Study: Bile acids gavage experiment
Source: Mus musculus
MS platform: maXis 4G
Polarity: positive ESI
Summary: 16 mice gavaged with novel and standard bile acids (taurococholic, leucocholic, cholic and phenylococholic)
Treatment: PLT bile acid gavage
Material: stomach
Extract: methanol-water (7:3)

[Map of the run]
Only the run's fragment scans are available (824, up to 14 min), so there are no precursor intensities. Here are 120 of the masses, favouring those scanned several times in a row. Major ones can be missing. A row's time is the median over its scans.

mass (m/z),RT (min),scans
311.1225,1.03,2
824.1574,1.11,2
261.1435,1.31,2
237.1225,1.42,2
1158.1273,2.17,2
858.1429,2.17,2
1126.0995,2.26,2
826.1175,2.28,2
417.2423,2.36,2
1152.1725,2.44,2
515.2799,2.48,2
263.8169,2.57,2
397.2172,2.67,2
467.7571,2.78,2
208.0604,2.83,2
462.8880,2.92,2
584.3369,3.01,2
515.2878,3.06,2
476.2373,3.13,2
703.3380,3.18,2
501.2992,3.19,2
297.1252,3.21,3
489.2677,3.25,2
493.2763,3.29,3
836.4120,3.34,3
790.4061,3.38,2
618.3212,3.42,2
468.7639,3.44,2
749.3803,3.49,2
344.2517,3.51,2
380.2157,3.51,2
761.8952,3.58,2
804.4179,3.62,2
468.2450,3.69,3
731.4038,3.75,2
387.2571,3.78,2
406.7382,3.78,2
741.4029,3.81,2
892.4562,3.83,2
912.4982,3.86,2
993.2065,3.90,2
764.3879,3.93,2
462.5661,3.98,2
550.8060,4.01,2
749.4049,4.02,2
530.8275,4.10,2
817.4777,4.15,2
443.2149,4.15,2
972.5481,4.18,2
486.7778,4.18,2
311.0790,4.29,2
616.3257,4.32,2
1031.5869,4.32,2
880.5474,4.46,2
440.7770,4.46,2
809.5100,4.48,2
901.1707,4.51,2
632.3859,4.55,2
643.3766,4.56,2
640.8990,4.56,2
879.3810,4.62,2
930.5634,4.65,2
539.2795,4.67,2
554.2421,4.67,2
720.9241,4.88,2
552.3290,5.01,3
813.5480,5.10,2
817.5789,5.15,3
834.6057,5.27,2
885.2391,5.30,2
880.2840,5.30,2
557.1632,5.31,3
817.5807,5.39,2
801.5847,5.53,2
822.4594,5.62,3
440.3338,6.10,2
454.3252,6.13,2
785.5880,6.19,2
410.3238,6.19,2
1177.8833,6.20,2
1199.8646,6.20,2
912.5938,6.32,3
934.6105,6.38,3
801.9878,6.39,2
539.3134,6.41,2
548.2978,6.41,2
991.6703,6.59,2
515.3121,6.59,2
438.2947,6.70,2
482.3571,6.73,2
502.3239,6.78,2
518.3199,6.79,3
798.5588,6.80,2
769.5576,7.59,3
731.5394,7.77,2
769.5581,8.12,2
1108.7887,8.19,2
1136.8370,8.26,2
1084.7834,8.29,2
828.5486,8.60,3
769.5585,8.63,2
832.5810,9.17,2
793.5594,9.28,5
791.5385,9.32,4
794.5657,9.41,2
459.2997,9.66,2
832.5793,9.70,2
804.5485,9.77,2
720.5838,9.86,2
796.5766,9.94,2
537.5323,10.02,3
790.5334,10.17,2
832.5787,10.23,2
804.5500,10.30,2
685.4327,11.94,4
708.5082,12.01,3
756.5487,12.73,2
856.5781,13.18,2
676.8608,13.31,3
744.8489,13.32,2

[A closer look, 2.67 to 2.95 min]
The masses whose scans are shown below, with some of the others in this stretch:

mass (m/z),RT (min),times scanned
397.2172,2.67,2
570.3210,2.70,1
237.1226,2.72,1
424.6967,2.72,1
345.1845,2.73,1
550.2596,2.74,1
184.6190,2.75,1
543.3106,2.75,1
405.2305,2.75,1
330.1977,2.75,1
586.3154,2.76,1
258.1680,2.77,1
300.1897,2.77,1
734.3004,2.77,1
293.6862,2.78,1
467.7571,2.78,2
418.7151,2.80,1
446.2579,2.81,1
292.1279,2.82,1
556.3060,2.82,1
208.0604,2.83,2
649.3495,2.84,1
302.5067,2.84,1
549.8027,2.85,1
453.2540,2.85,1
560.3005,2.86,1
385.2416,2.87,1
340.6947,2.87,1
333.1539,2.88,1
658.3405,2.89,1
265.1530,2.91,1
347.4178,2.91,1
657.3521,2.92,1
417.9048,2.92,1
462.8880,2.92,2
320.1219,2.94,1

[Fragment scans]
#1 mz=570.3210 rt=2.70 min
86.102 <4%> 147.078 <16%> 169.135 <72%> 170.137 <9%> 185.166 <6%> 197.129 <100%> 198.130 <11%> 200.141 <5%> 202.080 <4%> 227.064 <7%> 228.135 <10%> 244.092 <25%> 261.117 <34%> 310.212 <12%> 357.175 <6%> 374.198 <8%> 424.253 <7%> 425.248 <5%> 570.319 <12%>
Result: Ion C25H44N7O8+, likely [M+H]+ of C25H43N7O8; structure open. Likely class: Polypeptides.
Assigned peaks:
570.319 C25H44N7O8+ precursor
424.253 C15H34N7O7+
357.175 C10H25N6O8+
310.212 C16H28N3O3+
261.117 C7H15N7O4+•
228.135 C10H18N3O3+
227.064 C4H11N4O7+
197.129 C10H17N2O2+
185.166 C10H21N2O+
169.135 C9H17N2O+

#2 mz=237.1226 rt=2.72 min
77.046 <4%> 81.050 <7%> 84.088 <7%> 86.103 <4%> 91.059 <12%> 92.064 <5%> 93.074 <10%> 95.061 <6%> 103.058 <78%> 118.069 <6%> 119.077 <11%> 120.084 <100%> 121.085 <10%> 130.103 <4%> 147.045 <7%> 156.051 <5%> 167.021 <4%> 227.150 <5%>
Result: Ion C12H17N2O3+, likely [M+H]+ of C12H16N2O3; structure open. Some main peaks are unassigned, so the spectrum may be mixed.

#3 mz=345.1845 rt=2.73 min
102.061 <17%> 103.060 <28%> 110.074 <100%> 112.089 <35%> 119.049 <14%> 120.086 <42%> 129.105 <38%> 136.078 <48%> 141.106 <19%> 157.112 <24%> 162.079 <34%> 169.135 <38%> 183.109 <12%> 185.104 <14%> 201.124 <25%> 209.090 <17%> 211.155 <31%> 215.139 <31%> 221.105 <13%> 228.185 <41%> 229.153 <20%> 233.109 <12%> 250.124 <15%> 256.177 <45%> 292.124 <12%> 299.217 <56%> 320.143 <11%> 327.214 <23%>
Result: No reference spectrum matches. No formula scored well.

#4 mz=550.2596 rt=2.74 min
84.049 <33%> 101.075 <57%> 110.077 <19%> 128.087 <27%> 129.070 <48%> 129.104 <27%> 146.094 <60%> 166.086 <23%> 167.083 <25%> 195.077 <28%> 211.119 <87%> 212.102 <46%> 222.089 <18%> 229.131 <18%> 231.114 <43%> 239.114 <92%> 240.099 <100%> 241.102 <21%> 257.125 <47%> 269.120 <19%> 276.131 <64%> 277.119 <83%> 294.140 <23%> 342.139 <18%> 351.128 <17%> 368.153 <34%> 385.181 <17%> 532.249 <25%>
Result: Ion C24H36N7O8+, likely [M+H]+ of C24H35N7O8; structure open. Likely class: Polypeptides.
Ranked candidates for C24H35N7O8 [M+H]+:
NC(=O)CCC(N)C(=O)NC(CCC(N)=O)C(=O)NC(CCC(N)=O)C(=O)NC(Cc1ccccc1)C(=O)O (in silico), p=0.17
CC(NC(=O)CN)C(=O)NC(CCC(N)=O)C(=O)NC(CCC(N)=O)C(=O)NC(Cc1ccccc1)C(=O)O (in silico), p=0.03
other, p=0.80
Assigned peaks:
368.153 C10H22N7O8+
351.128 C10H19N6O8+
294.140 C9H20N5O6+
276.131 C9H18N5O5+
269.120 C6H17N6O6+
257.125 C10H17N4O4+
231.114 C13H15N2O2+
222.089 C10H12N3O3+
212.102 C7H12N6O2+•
211.119 C9H15N4O2+
195.077 C9H11N2O3+
166.086 C9H12NO2+
129.070 C10H9+

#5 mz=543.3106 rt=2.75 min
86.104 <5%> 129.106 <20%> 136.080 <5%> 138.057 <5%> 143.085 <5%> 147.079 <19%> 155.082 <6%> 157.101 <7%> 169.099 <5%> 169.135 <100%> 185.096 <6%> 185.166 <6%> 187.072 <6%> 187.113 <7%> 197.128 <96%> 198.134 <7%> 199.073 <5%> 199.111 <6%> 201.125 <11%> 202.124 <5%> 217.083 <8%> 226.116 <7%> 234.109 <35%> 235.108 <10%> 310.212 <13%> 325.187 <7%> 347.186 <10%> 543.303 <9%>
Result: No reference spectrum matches. Candidate ion formulas, none certain: C24H43N6O8+, score 0.09. Low-mass fragments fit 169.135 C9H17N2O+, 157.101 C12H13+.

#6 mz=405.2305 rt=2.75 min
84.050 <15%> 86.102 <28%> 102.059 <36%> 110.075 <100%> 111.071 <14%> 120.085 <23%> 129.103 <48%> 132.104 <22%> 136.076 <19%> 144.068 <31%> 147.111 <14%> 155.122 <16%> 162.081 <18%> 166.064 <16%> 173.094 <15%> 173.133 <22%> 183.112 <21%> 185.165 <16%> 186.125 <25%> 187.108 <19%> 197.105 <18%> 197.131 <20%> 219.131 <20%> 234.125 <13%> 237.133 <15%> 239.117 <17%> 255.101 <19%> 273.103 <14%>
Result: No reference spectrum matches. No formula scored well. Low-mass fragments fit 173.133 C13H17+, 136.076 C8H10NO+. Often a marker: 136.076 (tyrosine immonium); isomers are possible.

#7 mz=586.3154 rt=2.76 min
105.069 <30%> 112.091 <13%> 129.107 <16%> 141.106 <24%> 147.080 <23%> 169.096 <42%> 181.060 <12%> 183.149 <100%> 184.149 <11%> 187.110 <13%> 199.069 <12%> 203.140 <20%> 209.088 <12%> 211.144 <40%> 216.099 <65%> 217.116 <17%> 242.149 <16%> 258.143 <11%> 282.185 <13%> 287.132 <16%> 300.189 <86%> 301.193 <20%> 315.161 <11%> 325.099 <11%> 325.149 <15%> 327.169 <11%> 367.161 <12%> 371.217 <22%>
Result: Ion C25H44N7O9+, likely [M+H]+ of C25H43N7O9; structure open. This scan alone may not settle the call.
Assigned peaks:
327.169 C16H25NO6+•
325.149 C13H25O9+
325.099 C9H17N4O9+
300.189 C9H26N5O6+
287.132 C6H19N6O7+
282.185 C19H24NO+
258.143 C9H18N6O3+•
211.144 C11H19N2O2+
209.088 C5H13N4O5+
203.140 C9H19N2O3+
183.149 C10H19N2O+
181.060 C8H9N2O3+
169.096 C6H11N5O+•
147.080 C10H11O+
105.069 C8H9+

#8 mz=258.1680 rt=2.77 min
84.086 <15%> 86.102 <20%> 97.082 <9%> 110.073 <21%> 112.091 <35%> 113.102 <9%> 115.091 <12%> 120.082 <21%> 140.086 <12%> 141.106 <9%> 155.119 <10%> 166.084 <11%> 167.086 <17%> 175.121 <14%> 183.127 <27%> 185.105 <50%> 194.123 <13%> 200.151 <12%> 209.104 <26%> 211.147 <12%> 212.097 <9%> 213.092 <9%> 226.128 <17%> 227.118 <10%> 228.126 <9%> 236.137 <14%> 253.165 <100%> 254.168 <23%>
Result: Best ion formula, uncertain: C13H24NO4+. The call may need more than this one scan. Some main peaks are unassigned, so the spectrum may be mixed.

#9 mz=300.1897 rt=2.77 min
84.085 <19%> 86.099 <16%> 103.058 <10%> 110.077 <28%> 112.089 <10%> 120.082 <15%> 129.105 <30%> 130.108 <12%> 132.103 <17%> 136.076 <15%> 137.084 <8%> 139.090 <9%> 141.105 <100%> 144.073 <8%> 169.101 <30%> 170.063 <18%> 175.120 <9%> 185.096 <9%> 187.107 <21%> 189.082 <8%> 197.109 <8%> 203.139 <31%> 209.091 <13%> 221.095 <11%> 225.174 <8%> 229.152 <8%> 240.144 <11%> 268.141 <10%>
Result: Best ion formula, uncertain: C14H26N3O4+. Another ion of the same compound would help confirm this. Some main peaks are unassigned, so the spectrum may be mixed.

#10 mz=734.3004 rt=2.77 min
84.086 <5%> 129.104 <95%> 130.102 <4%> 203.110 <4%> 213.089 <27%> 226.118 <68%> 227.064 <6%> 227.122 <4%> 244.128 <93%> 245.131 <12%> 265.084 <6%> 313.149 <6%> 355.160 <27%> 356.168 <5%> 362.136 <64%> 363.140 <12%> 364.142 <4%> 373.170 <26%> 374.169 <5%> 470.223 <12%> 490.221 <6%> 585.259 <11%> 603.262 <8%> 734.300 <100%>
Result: Ion C29H48N7O13S+, likely [M+H]+ of C29H47N7O13S; structure open.
Assigned peaks:
734.300 C29H48N7O13S+ precursor
227.064 C13H11N2S+
226.118 C10H16N3O3+
213.089 C10H9N6+
203.110 C10H19O2S+

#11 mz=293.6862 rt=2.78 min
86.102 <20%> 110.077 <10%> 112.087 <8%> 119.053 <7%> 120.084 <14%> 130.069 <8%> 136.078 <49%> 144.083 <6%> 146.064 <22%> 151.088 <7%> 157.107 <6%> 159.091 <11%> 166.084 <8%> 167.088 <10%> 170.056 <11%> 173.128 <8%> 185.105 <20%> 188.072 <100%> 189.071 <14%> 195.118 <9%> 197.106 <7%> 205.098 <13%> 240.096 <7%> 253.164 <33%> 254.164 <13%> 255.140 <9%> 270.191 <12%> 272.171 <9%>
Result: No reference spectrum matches. No formula scored well.

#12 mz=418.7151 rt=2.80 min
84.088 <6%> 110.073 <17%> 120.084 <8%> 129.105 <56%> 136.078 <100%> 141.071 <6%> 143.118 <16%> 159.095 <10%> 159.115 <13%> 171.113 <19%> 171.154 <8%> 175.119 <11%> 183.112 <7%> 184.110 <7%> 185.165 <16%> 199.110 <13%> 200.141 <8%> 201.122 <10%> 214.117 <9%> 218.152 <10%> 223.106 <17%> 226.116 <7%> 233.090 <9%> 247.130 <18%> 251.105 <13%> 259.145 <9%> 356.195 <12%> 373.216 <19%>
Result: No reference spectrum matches. No formula scored well. Low-mass fragments fit 171.113 C8H15N2O2+, 141.071 C11H9+.

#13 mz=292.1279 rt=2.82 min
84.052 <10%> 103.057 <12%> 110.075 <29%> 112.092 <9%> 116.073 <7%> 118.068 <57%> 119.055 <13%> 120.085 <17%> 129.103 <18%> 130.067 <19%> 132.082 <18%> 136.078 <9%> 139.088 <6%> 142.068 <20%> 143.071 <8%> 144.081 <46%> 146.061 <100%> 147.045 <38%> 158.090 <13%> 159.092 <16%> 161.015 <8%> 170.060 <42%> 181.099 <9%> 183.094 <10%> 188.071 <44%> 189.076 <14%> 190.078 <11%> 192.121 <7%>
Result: Ion C14H18N3O4+, likely [M+H]+ of C14H17N3O4; structure open.

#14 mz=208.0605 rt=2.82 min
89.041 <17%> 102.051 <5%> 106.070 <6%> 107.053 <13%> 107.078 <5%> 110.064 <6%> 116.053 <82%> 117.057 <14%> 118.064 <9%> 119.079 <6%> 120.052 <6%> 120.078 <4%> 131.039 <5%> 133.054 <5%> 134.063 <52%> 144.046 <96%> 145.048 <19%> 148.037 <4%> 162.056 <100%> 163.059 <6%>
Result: Best ion formula, uncertain: C10H10NO4+. Another ion of the same compound would help confirm this. Some main peaks are unassigned, so the spectrum may be mixed.

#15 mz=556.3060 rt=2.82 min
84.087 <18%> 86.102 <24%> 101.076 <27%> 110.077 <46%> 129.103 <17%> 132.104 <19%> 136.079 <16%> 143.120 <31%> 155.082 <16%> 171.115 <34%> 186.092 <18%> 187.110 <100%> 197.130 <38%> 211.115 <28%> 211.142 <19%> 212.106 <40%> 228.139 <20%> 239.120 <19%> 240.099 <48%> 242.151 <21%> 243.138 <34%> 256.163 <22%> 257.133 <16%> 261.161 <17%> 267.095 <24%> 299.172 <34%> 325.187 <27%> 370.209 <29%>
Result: Ion C24H42N7O8+, likely [M+H]+ of C24H41N7O8; structure open. This scan alone may not settle the call.
Ranked candidates for C24H41N7O8 [M+H]+:
CCC(C)C(NC(=O)C(N)CC(N)=O)C(=O)NC(C(=O)N1CCCC1C(=O)NC(CC(N)=O)C(=O)O)C(C)C (in silico), p=0.11
CC(C)CC(NC(=O)C(N)CC(N)=O)C(=O)NC(C(=O)N1CCCC1C(=O)NC(CC(N)=O)C(=O)O)C(C)C (in silico), p=0.04
CC(NC(=O)CN)C(=O)NC(C(=O)NC(C(=O)N1CCCC1C(=O)NC(CC(N)=O)C(=O)O)C(C)C)C(C)C, p=0.03
other, p=0.82
Assigned peaks:
370.209 C16H28N5O5+
267.095 C7H15N4O7+
261.161 C15H21N2O2+
256.163 C7H22N5O5+
243.138 C16H19O2+
242.151 C11H20N3O3+
228.139 C15H18NO+
186.092 C12H12NO+
155.082 C7H11N2O2+
129.103 C6H13N2O+

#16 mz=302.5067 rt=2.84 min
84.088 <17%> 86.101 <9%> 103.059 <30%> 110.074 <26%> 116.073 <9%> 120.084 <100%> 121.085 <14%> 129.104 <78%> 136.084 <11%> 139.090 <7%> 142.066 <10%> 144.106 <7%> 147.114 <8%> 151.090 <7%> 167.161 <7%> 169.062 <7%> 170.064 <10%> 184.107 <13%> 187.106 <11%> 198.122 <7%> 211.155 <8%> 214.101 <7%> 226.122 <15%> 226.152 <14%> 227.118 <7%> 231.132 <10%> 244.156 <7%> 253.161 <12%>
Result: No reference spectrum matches. No formula scored well.

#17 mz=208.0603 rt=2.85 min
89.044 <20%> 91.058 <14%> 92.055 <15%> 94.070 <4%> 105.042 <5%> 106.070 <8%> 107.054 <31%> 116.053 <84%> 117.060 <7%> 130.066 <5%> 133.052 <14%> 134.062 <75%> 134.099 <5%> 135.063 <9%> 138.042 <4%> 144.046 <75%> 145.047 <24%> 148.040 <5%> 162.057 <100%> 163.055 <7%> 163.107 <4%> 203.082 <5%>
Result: Best ion formula, uncertain: C10H10NO4+. Another ion of the same compound would help confirm this. Some main peaks are unassigned, so the spectrum may be mixed.

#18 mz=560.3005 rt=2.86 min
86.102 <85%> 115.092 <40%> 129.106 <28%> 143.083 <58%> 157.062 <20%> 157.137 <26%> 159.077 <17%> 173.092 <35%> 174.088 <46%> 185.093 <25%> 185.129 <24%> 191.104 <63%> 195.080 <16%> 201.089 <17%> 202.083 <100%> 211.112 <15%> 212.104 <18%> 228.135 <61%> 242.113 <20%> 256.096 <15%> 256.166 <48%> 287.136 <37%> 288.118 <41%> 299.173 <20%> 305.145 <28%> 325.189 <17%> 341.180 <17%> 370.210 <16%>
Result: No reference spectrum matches. No formula scored well. Low-mass fragments fit 173.092 C7H13N2O3+, 159.077 C6H11N2O3+.

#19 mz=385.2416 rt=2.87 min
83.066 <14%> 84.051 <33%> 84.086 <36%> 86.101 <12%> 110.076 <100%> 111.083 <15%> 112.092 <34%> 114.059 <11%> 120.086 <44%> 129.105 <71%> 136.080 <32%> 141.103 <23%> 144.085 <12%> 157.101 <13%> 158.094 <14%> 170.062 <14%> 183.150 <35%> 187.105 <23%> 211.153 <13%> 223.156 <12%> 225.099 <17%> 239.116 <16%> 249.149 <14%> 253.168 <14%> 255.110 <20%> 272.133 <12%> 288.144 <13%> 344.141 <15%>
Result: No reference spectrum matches. No formula scored well. Low-mass fragments fit 157.101 C12H13+, 141.103 C7H13N2O+.

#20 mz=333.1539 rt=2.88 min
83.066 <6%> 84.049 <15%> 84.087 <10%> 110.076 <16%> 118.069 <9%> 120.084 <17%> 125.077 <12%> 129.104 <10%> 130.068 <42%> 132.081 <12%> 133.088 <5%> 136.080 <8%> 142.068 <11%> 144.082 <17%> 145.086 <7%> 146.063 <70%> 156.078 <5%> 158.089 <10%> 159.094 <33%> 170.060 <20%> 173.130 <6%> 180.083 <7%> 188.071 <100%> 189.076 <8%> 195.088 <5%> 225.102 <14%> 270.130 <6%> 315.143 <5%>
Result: Best ion formula, uncertain: C16H21N4O4+. This scan alone may not settle the call. Some main peaks are unassigned, so the spectrum may be mixed.

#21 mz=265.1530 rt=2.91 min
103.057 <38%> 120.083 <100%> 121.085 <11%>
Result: The ion is C14H21N2O3+. This scan alone may not settle the call. Some main peaks are unassigned, so the spectrum may be mixed.

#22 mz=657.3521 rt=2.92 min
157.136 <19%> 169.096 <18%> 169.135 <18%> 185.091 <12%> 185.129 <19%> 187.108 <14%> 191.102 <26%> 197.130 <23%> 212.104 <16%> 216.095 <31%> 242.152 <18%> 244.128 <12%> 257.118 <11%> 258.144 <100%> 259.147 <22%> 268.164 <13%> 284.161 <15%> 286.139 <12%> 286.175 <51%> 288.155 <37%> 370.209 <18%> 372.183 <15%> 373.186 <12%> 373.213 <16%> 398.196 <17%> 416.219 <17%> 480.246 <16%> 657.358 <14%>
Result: Best ion formula, uncertain: C28H49N8O10+. This scan alone may not settle the call.
Assigned peaks:
657.358 C28H49N8O10+ precursor
480.246 C22H34N5O7+
416.219 C22H30N3O5+
398.196 C20H30O8+•
373.213 C21H29N2O4+
288.155 C12H22N3O5+
286.175 C11H22N6O3+•
286.139 C12H20N3O5+
258.144 C9H18N6O3+•
257.118 C16H17O3+
244.128 C8H16N6O3+•
191.102 C7H15N2O4+
187.108 C8H15N2O3+
185.129 C9H17N2O2+
185.091 C6H11N5O2+•

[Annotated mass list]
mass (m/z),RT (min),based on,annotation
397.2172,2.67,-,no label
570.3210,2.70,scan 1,probably C25H43N7O8 [M+H]+
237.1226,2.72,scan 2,probably C12H16N2O3 [M+H]+ (the spectrum may be mixed)
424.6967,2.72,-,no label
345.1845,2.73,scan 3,no label
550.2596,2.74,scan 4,probably C24H35N7O8 [M+H]+
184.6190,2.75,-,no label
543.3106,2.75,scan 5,no label
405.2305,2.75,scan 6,no label
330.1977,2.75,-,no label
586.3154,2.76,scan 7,probably C25H43N7O9 [M+H]+
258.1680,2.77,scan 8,tentatively C13H24NO4+ (the spectrum may be mixed)
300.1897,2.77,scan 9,tentatively C14H26N3O4+ (the spectrum may be mixed)
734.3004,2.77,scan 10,probably C29H47N7O13S [M+H]+
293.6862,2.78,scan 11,no label
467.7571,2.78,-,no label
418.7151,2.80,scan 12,no label
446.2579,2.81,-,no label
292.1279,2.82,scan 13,probably C14H17N3O4 [M+H]+
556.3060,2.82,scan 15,probably C24H41N7O8 [M+H]+
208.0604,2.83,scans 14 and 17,tentatively C10H10NO4+ (the spectrum may be mixed)
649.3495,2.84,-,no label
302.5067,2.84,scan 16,no label
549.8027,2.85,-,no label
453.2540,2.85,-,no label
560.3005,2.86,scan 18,no label
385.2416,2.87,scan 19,no label
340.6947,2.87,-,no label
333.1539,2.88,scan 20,tentatively C16H21N4O4+ (the spectrum may be mixed)
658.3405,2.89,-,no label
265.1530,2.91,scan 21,probably C14H21N2O3+ (the spectrum may be mixed)
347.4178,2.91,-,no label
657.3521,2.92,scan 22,tentatively C28H49N8O10+
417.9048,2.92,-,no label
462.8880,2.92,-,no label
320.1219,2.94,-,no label